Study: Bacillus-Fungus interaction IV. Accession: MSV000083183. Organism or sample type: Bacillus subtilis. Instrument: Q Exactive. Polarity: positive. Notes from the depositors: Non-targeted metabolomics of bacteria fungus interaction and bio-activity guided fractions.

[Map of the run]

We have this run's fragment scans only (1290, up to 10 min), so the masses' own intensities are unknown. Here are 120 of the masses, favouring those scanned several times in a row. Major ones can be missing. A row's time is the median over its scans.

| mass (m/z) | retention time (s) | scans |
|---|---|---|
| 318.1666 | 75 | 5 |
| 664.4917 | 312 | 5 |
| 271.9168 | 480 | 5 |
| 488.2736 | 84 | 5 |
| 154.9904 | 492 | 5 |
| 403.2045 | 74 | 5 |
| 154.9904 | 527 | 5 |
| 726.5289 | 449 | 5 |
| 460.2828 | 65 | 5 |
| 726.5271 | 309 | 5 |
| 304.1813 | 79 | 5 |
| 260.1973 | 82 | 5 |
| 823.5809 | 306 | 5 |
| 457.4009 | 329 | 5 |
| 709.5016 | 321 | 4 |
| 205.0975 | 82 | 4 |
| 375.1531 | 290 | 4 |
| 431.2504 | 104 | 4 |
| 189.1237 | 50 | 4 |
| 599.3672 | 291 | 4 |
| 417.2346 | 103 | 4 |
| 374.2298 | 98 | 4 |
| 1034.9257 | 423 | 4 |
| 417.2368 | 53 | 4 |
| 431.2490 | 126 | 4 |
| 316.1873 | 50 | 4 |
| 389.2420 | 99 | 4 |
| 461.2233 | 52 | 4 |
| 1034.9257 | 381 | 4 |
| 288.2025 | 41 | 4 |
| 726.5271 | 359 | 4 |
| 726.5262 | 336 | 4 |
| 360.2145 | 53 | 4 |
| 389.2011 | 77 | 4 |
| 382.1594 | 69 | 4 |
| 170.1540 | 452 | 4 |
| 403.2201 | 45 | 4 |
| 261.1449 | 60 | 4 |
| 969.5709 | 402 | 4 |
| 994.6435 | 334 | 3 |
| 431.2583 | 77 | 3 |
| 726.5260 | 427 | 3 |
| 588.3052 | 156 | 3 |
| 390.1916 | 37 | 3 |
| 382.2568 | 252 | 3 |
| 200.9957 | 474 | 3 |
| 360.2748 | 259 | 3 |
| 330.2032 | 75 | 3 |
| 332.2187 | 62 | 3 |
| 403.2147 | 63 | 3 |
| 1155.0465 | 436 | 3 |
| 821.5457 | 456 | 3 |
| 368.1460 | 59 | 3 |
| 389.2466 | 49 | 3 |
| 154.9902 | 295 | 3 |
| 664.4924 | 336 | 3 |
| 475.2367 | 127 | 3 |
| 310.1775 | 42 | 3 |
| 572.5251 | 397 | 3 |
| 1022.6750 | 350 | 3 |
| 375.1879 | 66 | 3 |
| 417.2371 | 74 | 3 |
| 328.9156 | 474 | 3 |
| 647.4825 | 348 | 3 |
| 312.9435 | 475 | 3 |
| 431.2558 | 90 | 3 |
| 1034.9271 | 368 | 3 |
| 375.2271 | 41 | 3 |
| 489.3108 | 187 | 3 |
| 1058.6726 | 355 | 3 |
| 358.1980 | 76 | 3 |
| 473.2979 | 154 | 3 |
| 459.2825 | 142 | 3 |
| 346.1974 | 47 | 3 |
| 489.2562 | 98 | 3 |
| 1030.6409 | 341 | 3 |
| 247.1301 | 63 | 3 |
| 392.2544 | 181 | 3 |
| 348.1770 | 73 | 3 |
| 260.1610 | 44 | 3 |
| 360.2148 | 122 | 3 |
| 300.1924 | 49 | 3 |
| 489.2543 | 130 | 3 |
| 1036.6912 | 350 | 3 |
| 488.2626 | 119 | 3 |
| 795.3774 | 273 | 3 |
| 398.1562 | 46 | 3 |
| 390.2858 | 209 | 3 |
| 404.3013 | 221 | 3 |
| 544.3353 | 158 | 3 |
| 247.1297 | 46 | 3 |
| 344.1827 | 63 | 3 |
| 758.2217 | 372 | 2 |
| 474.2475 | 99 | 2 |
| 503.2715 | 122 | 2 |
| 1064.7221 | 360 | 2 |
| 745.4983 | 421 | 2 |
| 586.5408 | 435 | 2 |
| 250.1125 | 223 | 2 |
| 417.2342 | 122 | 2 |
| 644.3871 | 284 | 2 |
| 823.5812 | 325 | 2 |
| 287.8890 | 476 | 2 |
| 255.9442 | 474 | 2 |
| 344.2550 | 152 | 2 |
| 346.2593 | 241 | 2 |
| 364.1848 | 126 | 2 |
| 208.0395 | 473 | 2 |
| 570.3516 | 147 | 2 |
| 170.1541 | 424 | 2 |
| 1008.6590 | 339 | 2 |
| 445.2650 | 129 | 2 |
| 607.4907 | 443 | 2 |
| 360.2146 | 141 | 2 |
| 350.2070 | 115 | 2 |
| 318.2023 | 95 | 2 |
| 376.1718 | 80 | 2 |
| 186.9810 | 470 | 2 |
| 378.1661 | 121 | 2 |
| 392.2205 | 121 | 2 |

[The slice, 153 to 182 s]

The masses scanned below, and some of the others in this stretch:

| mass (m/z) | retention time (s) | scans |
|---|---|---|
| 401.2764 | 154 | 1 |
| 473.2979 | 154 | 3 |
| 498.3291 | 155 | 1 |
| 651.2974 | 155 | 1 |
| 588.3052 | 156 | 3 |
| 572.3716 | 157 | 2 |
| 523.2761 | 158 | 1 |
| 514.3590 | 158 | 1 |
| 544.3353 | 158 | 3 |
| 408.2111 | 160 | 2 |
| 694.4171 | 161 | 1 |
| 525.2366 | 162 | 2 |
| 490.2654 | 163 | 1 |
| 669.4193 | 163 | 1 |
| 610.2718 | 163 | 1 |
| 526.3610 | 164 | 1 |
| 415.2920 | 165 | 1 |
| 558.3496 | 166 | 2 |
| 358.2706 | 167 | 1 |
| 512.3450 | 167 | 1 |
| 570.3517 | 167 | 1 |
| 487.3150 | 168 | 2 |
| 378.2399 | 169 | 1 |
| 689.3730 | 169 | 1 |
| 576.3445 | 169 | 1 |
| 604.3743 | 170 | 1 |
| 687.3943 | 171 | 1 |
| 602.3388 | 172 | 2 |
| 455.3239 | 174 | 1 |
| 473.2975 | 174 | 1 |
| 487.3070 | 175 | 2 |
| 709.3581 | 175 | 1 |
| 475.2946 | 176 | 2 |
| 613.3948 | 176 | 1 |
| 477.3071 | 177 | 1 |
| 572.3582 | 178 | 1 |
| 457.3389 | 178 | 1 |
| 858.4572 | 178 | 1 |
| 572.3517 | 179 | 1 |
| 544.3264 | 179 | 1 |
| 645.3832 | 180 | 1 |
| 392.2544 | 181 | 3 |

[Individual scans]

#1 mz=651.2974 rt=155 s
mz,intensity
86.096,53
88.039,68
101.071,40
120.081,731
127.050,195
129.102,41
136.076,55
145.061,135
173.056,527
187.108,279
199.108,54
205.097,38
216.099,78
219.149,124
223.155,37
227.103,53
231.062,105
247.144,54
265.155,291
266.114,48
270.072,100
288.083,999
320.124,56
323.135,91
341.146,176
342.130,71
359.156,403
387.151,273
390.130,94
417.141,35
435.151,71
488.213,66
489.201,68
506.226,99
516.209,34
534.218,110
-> C29H43N6O11+; most likely C29H42N6O11 as [M+H]+. No structure assigned. (p = 0.99).
Fragment ions:
86.096 C5H12N+
88.039 C3H6NO2+
120.081 C8H10N+
127.050 C5H7N2O2+
129.102 C6H13N2O+
136.076 C8H10NO+
145.061 C5H9N2O3+
173.056 C6H9N2O4+
187.108 C8H15N2O3+
199.108 C9H15N2O3+
216.099 C8H14N3O4+
219.149 C13H19N2O+
227.103 C10H15N2O4+
247.144 C14H19N2O2+
265.155 C14H21N2O3+
266.114 C12H16N3O4+
270.072 C10H12N3O6+
288.083 C10H14N3O7+
320.124 C15H18N3O5+
342.130 C14H20N3O7+
387.151 C15H23N4O8+
390.130 C18H20N3O7+
435.151 C19H23N4O8+
506.226 C23H32N5O8+
534.218 C24H32N5O9+

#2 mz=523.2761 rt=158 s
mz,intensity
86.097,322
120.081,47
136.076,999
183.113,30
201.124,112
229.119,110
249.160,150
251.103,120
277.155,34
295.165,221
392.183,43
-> C25H39N4O8+; most likely C25H38N4O8 as [M+H]+. No structure assigned. (p = 0.90).
Fragment ions:
86.097 C5H12N+
120.081 C8H10N+
136.076 C8H10NO+
201.124 C9H17N2O3+
229.119 C10H17N2O4+
249.160 C14H21N2O2+
251.103 C12H15N2O4+
295.165 C15H23N2O4+
392.183 C19H26N3O6+

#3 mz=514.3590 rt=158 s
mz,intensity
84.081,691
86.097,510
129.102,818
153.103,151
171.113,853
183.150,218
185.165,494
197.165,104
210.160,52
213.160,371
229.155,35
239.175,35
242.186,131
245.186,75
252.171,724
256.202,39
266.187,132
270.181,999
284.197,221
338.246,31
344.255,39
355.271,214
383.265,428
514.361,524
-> C25H48N5O6+; most likely C25H47N5O6 as [M+H]+. No structure assigned. (p = 0.99).
Fragment ions:
84.081 C5H10N+
86.097 C5H12N+
129.102 C6H13N2O+
153.103 C8H13N2O+
171.113 C8H15N2O2+
183.150 C10H19N2O+
185.165 C10H21N2O+
197.165 C11H21N2O+
210.160 C11H20N3O+
213.160 C11H21N2O2+
242.186 C12H24N3O2+
245.186 C12H25N2O3+
252.171 C13H22N3O2+
266.187 C14H24N3O2+
270.181 C13H24N3O3+
284.197 C14H26N3O3+
355.271 C18H35N4O3+
383.265 C19H35N4O4+
514.361 precursor

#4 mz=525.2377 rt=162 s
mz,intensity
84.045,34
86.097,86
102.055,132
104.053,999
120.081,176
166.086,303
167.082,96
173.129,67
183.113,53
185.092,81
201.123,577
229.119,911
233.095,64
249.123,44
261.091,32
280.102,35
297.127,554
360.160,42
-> C24H37N4O7S+; most likely C24H36N4O7S as [M+H]+. No structure assigned. (p = 0.99).
Fragment ions:
86.097 C5H12N+
102.055 C4H8NO2+
104.053 C4H10NS+
120.081 C8H10N+
166.086 C9H12NO2+
167.082 C8H11N2O2+
173.129 C8H17N2O2+
183.113 C9H15N2O2+
185.092 C8H13N2O3+
201.123 C9H17N2O3+
229.119 C10H17N2O4+
249.123 C13H17N2O3+
Ranked candidates for C24H36N4O7S [M+H]+:
CSCCC(NC(=O)C(CCC(=O)O)NC(=O)C(N)C(C)C)C(=O)NC(Cc1ccccc1)C(=O)O (in silico): 16%
not listed: 84%

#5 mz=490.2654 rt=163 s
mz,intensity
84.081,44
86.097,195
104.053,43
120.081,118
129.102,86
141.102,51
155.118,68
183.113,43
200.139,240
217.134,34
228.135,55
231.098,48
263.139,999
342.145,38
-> C24H36N5O6+; most likely C24H35N5O6 as [M+H]+. No structure assigned. (p = 0.93).
Fragment ions:
84.081 C5H10N+
86.097 C5H12N+
120.081 C8H10N+
129.102 C6H13N2O+
141.102 C7H13N2O+
155.118 C8H15N2O+
183.113 C9H15N2O2+
200.139 C9H18N3O2+
228.135 C10H18N3O3+
231.098 C9H15N2O5+
263.139 C14H19N2O3+
Ranked candidates for C24H35N5O6 [M+H]+:
CCC(C)C(NC(=O)C(N)CC(N)=O)C(=O)N1CCCC1C(=O)NC(Cc1ccccc1)C(=O)O (in silico): 9%
CC(C)CC(NC(=O)C(N)CC(N)=O)C(=O)N1CCCC1C(=O)NC(Cc1ccccc1)C(=O)O (in silico): 4%
not listed: 87%

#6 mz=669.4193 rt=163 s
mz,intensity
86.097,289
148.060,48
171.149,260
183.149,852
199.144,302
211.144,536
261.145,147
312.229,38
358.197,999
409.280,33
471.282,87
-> C32H57N6O9+; most likely C32H56N6O9 as [M+H]+. No structure assigned. (p = 0.99).
Fragment ions:
86.097 C5H12N+
148.060 C5H10NO4+
171.149 C9H19N2O+
183.149 C10H19N2O+
199.144 C10H19N2O2+
211.144 C11H19N2O2+
261.145 C11H21N2O5+
358.197 C16H28N3O6+
471.282 C22H39N4O7+

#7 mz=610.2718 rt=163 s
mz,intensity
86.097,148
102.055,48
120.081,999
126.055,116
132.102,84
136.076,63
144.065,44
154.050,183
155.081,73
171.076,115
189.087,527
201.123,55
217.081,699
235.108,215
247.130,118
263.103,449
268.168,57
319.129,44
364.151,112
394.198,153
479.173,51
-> C27H40N5O11+; most likely C27H39N5O11 as [M+H]+. No structure assigned. (p = 0.99).
Fragment ions:
86.097 C5H12N+
102.055 C4H8NO2+
120.081 C8H10N+
126.055 C6H8NO2+
132.102 C6H14NO2+
136.076 C8H10NO+
144.065 C6H10NO3+
154.050 C7H8NO3+
155.081 C7H11N2O2+
171.076 C7H11N2O3+
189.087 C7H13N2O4+
201.123 C9H17N2O3+
217.081 C8H13N2O5+
235.108 C12H15N2O3+
247.130 C10H19N2O5+
263.103 C13H15N2O4+
319.129 C16H19N2O5+
364.151 C17H22N3O6+
394.198 C19H28N3O6+

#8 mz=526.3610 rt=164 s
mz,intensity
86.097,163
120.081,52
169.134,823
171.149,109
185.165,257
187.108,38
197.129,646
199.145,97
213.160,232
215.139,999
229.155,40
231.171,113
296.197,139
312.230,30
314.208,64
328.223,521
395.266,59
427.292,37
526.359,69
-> C26H48N5O6+; most likely C26H47N5O6 as [M+H]+. No structure assigned. (p = 0.94).
Fragment ions:
86.097 C5H12N+
120.081 C8H10N+
169.134 C9H17N2O+
171.149 C9H19N2O+
185.165 C10H21N2O+
197.129 C10H17N2O2+
199.145 C10H19N2O2+
213.160 C11H21N2O2+
215.139 C10H19N2O3+
229.155 C11H21N2O3+
231.171 C11H23N2O3+
296.197 C15H26N3O3+
314.208 C15H28N3O4+
328.223 C16H30N3O4+
395.266 C20H35N4O4+
526.359 precursor

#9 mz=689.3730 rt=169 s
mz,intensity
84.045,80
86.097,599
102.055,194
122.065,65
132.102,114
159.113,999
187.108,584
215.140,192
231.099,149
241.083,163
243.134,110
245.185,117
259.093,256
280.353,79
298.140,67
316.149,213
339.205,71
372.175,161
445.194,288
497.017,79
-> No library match. No confident formula. Fragments with one fitting formula: 159.113 C7H15N2O2+, 132.102 C6H14NO2+, 102.055 C4H8NO2+, 86.097 C5H12N+, 84.045 C4H6NO+. Commonly read as 86.097 (leucine or isoleucine immonium), though other structures fit.

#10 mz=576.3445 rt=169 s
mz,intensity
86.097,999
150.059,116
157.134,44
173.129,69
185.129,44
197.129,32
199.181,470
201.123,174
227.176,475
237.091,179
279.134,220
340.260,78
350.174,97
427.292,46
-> C26H50N5O7S+; most likely C26H49N5O7S as [M+H]+. No structure assigned. (p = 0.83).
Fragment ions:
86.097 C5H12N+
150.059 C5H12NO2S+
157.134 C8H17N2O+
173.129 C8H17N2O2+
185.129 C9H17N2O2+
199.181 C11H23N2O+
201.123 C9H17N2O3+
227.176 C12H23N2O2+
279.134 C14H19N2O4+
340.260 C18H34N3O3+
350.174 C14H28N3O5S+
427.292 C21H39N4O5+

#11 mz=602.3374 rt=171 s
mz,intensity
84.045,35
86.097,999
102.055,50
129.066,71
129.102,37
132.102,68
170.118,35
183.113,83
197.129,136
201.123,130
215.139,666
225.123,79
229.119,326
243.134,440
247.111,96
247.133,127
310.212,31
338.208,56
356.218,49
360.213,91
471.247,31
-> C27H48N5O10+; most likely C27H47N5O10 as [M+H]+. No structure assigned. (p = 1.00).
Fragment ions:
86.097 C5H12N+
102.055 C4H8NO2+
129.066 C5H9N2O2+
132.102 C6H14NO2+
183.113 C9H15N2O2+
197.129 C10H17N2O2+
201.123 C9H17N2O3+
215.139 C10H19N2O3+
225.123 C11H17N2O3+
229.119 C10H17N2O4+
243.134 C11H19N2O4+
247.133 C15H19O3+
338.208 C17H28N3O4+
356.218 C17H30N3O5+
360.213 C16H30N3O6+

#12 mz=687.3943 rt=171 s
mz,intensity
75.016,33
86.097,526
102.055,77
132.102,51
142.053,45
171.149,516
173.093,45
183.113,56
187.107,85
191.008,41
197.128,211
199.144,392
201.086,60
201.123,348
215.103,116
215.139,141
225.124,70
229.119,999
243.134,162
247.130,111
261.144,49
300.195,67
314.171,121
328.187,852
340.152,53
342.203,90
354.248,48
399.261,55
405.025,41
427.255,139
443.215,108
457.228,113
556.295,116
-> C31H55N6O11+; most likely C31H54N6O11 as [M+H]+. No structure assigned. (p = 1.00).
Fragment ions:
86.097 C5H12N+
102.055 C4H8NO2+
132.102 C6H14NO2+
171.149 C9H19N2O+
183.113 C9H15N2O2+
187.107 C8H15N2O3+
197.128 C10H17N2O2+
199.144 C10H19N2O2+
201.086 C8H13N2O4+
201.123 C9H17N2O3+
215.139 C10H19N2O3+
225.124 C11H17N2O3+
229.119 C10H17N2O4+
243.134 C11H19N2O4+
261.144 C11H21N2O5+
314.171 C14H24N3O5+
328.187 C15H26N3O5+
342.203 C16H28N3O5+
443.215 C19H31N4O8+
457.228 C20H33N4O8+

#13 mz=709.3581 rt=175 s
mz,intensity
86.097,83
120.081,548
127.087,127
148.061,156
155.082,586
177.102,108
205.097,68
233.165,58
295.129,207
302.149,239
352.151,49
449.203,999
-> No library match. No confident formula. Fragments with one fitting formula: 155.082 C7H11N2O2+, 127.087 C6H11N2O+, 120.081 C8H10N+, 86.097 C5H12N+. Commonly read as 120.081 (phenylalanine immonium), though other structures fit.

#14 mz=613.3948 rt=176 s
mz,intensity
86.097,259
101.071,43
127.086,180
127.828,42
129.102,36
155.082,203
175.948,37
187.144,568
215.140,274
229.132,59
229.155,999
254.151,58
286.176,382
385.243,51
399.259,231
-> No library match. Formula candidates: C32H54N4NaO6+ 0.09. Fragments with one fitting formula: 155.082 C7H11N2O2+, 86.097 C5H12N+. Commonly read as 86.097 (leucine or isoleucine immonium), though other structures fit.

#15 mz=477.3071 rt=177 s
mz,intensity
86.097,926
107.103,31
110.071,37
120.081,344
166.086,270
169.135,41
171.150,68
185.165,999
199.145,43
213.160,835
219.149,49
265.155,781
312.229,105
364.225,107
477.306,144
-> C25H41N4O5+; most likely C25H40N4O5 as [M+H]+. No structure assigned. (p = 1.00).
Fragment ions:
86.097 C5H12N+
120.081 C8H10N+
166.086 C9H12NO2+
171.150 C9H19N2O+
185.165 C10H21N2O+
199.145 C10H19N2O2+
213.160 C11H21N2O2+
219.149 C13H19N2O+
265.155 C14H21N2O3+
312.229 C16H30N3O3+
477.306 precursor
Ranked candidates for C25H40N4O5 [M+H]+:
CC(C)CC(N)C(=O)NC(C(=O)NC(C(=O)NC(Cc1ccccc1)C(=O)O)C(C)C)C(C)C (in silico): 11%
CCC(C)C(N)C(=O)NC(C(=O)NC(C(=O)NC(Cc1ccccc1)C(=O)O)C(C)C)C(C)C (in silico): 7%
not listed: 82%

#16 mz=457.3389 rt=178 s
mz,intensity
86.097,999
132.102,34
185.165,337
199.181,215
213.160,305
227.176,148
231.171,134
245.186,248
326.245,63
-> C23H45N4O5+; most likely C23H44N4O5 as [M+H]+. No structure assigned. (p = 0.98).
Fragment ions:
86.097 C5H12N+
185.165 C10H21N2O+
199.181 C11H23N2O+
213.160 C11H21N2O2+
227.176 C12H23N2O2+
231.171 C11H23N2O3+
245.186 C12H25N2O3+
326.245 C17H32N3O3+

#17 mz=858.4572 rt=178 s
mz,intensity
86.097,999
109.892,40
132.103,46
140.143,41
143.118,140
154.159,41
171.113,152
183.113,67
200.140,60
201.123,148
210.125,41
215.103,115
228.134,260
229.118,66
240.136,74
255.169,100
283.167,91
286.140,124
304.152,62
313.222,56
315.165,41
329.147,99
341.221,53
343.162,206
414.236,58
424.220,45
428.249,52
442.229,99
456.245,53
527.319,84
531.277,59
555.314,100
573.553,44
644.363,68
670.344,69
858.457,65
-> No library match. No confident formula. Fragments with one fitting formula: 143.118 C7H15N2O+, 86.097 C5H12N+. Commonly read as 86.097 (leucine or isoleucine immonium), though other structures fit.

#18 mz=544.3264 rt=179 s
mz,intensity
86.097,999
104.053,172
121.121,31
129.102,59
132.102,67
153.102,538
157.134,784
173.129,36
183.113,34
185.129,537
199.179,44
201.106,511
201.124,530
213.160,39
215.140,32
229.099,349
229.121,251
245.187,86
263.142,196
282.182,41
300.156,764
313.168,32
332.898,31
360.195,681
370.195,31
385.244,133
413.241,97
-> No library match. No confident formula. Fragments with one fitting formula: 157.134 C8H17N2O+, 153.102 C8H13N2O+, 132.102 C6H14NO2+, 129.102 C6H13N2O+, 86.097 C5H12N+. Commonly read as 86.097 (leucine or isoleucine immonium), though other structures fit.

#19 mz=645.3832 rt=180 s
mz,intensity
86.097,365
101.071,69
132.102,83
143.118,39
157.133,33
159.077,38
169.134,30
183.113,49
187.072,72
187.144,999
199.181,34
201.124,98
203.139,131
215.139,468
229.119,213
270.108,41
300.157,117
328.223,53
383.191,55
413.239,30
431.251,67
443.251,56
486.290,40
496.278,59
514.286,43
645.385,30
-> C29H53N6O10+; most likely C29H52N6O10 as [M+H]+. No structure assigned. (p = 0.95).
Fragment ions:
86.097 C5H12N+
101.071 C4H9N2O+
132.102 C6H14NO2+
183.113 C9H15N2O2+
187.072 C7H11N2O4+
187.144 C9H19N2O2+
201.124 C9H17N2O3+
203.139 C9H19N2O3+
215.139 C10H19N2O3+
229.119 C10H17N2O4+
300.157 C13H22N3O5+
328.223 C16H30N3O4+
431.251 C19H35N4O7+
443.251 C20H35N4O7+
496.278 C23H38N5O7+
514.286 C23H40N5O8+
645.385 precursor

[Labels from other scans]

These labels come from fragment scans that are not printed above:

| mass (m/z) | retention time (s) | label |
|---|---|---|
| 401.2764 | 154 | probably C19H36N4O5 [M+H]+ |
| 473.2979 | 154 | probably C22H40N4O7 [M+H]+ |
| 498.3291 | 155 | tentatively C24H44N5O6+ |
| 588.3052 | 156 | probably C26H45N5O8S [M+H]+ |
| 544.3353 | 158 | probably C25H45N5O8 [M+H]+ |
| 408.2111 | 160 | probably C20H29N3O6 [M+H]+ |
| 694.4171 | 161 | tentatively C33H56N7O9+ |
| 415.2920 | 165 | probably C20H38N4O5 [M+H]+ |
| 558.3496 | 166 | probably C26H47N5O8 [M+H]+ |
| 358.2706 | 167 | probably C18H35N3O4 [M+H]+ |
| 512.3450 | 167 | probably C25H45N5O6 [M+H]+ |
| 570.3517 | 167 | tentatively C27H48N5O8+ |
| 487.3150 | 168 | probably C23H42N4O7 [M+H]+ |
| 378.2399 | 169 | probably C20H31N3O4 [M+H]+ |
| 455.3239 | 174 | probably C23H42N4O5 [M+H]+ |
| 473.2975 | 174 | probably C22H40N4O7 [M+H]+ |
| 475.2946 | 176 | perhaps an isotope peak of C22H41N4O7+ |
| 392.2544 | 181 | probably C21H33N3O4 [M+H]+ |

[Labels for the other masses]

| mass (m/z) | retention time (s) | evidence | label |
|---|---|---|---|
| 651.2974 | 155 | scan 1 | probably C29H42N6O11 [M+H]+ |
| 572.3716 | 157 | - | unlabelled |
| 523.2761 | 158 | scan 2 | probably C25H38N4O8 [M+H]+ |
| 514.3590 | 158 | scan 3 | probably C25H47N5O6 [M+H]+ |
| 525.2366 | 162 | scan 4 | probably C24H36N4O7S [M+H]+ |
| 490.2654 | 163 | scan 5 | probably C24H35N5O6 [M+H]+ |
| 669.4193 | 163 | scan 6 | probably C32H56N6O9 [M+H]+ |
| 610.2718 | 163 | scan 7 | probably C27H39N5O11 [M+H]+ |
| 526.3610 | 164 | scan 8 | probably C26H47N5O6 [M+H]+ |
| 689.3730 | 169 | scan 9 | unlabelled |
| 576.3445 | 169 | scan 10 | probably C26H49N5O7S [M+H]+ |
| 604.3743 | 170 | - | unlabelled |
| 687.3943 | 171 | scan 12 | probably C31H54N6O11 [M+H]+ |
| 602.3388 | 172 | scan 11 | probably C27H47N5O10 [M+H]+ |
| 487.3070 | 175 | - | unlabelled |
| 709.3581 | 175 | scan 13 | unlabelled |
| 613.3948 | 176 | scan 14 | unlabelled |
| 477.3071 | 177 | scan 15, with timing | probably C25H40N4O5 [M+H]+, though it may just be [M+Na]+ of the molecule that gives 455.3239 (C23H42N4O5) |
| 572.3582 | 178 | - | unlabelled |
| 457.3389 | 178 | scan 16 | probably C23H44N4O5 [M+H]+ |
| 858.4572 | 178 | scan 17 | unlabelled |
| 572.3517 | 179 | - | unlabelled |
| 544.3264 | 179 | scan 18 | unlabelled |
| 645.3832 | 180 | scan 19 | probably C29H52N6O10 [M+H]+ |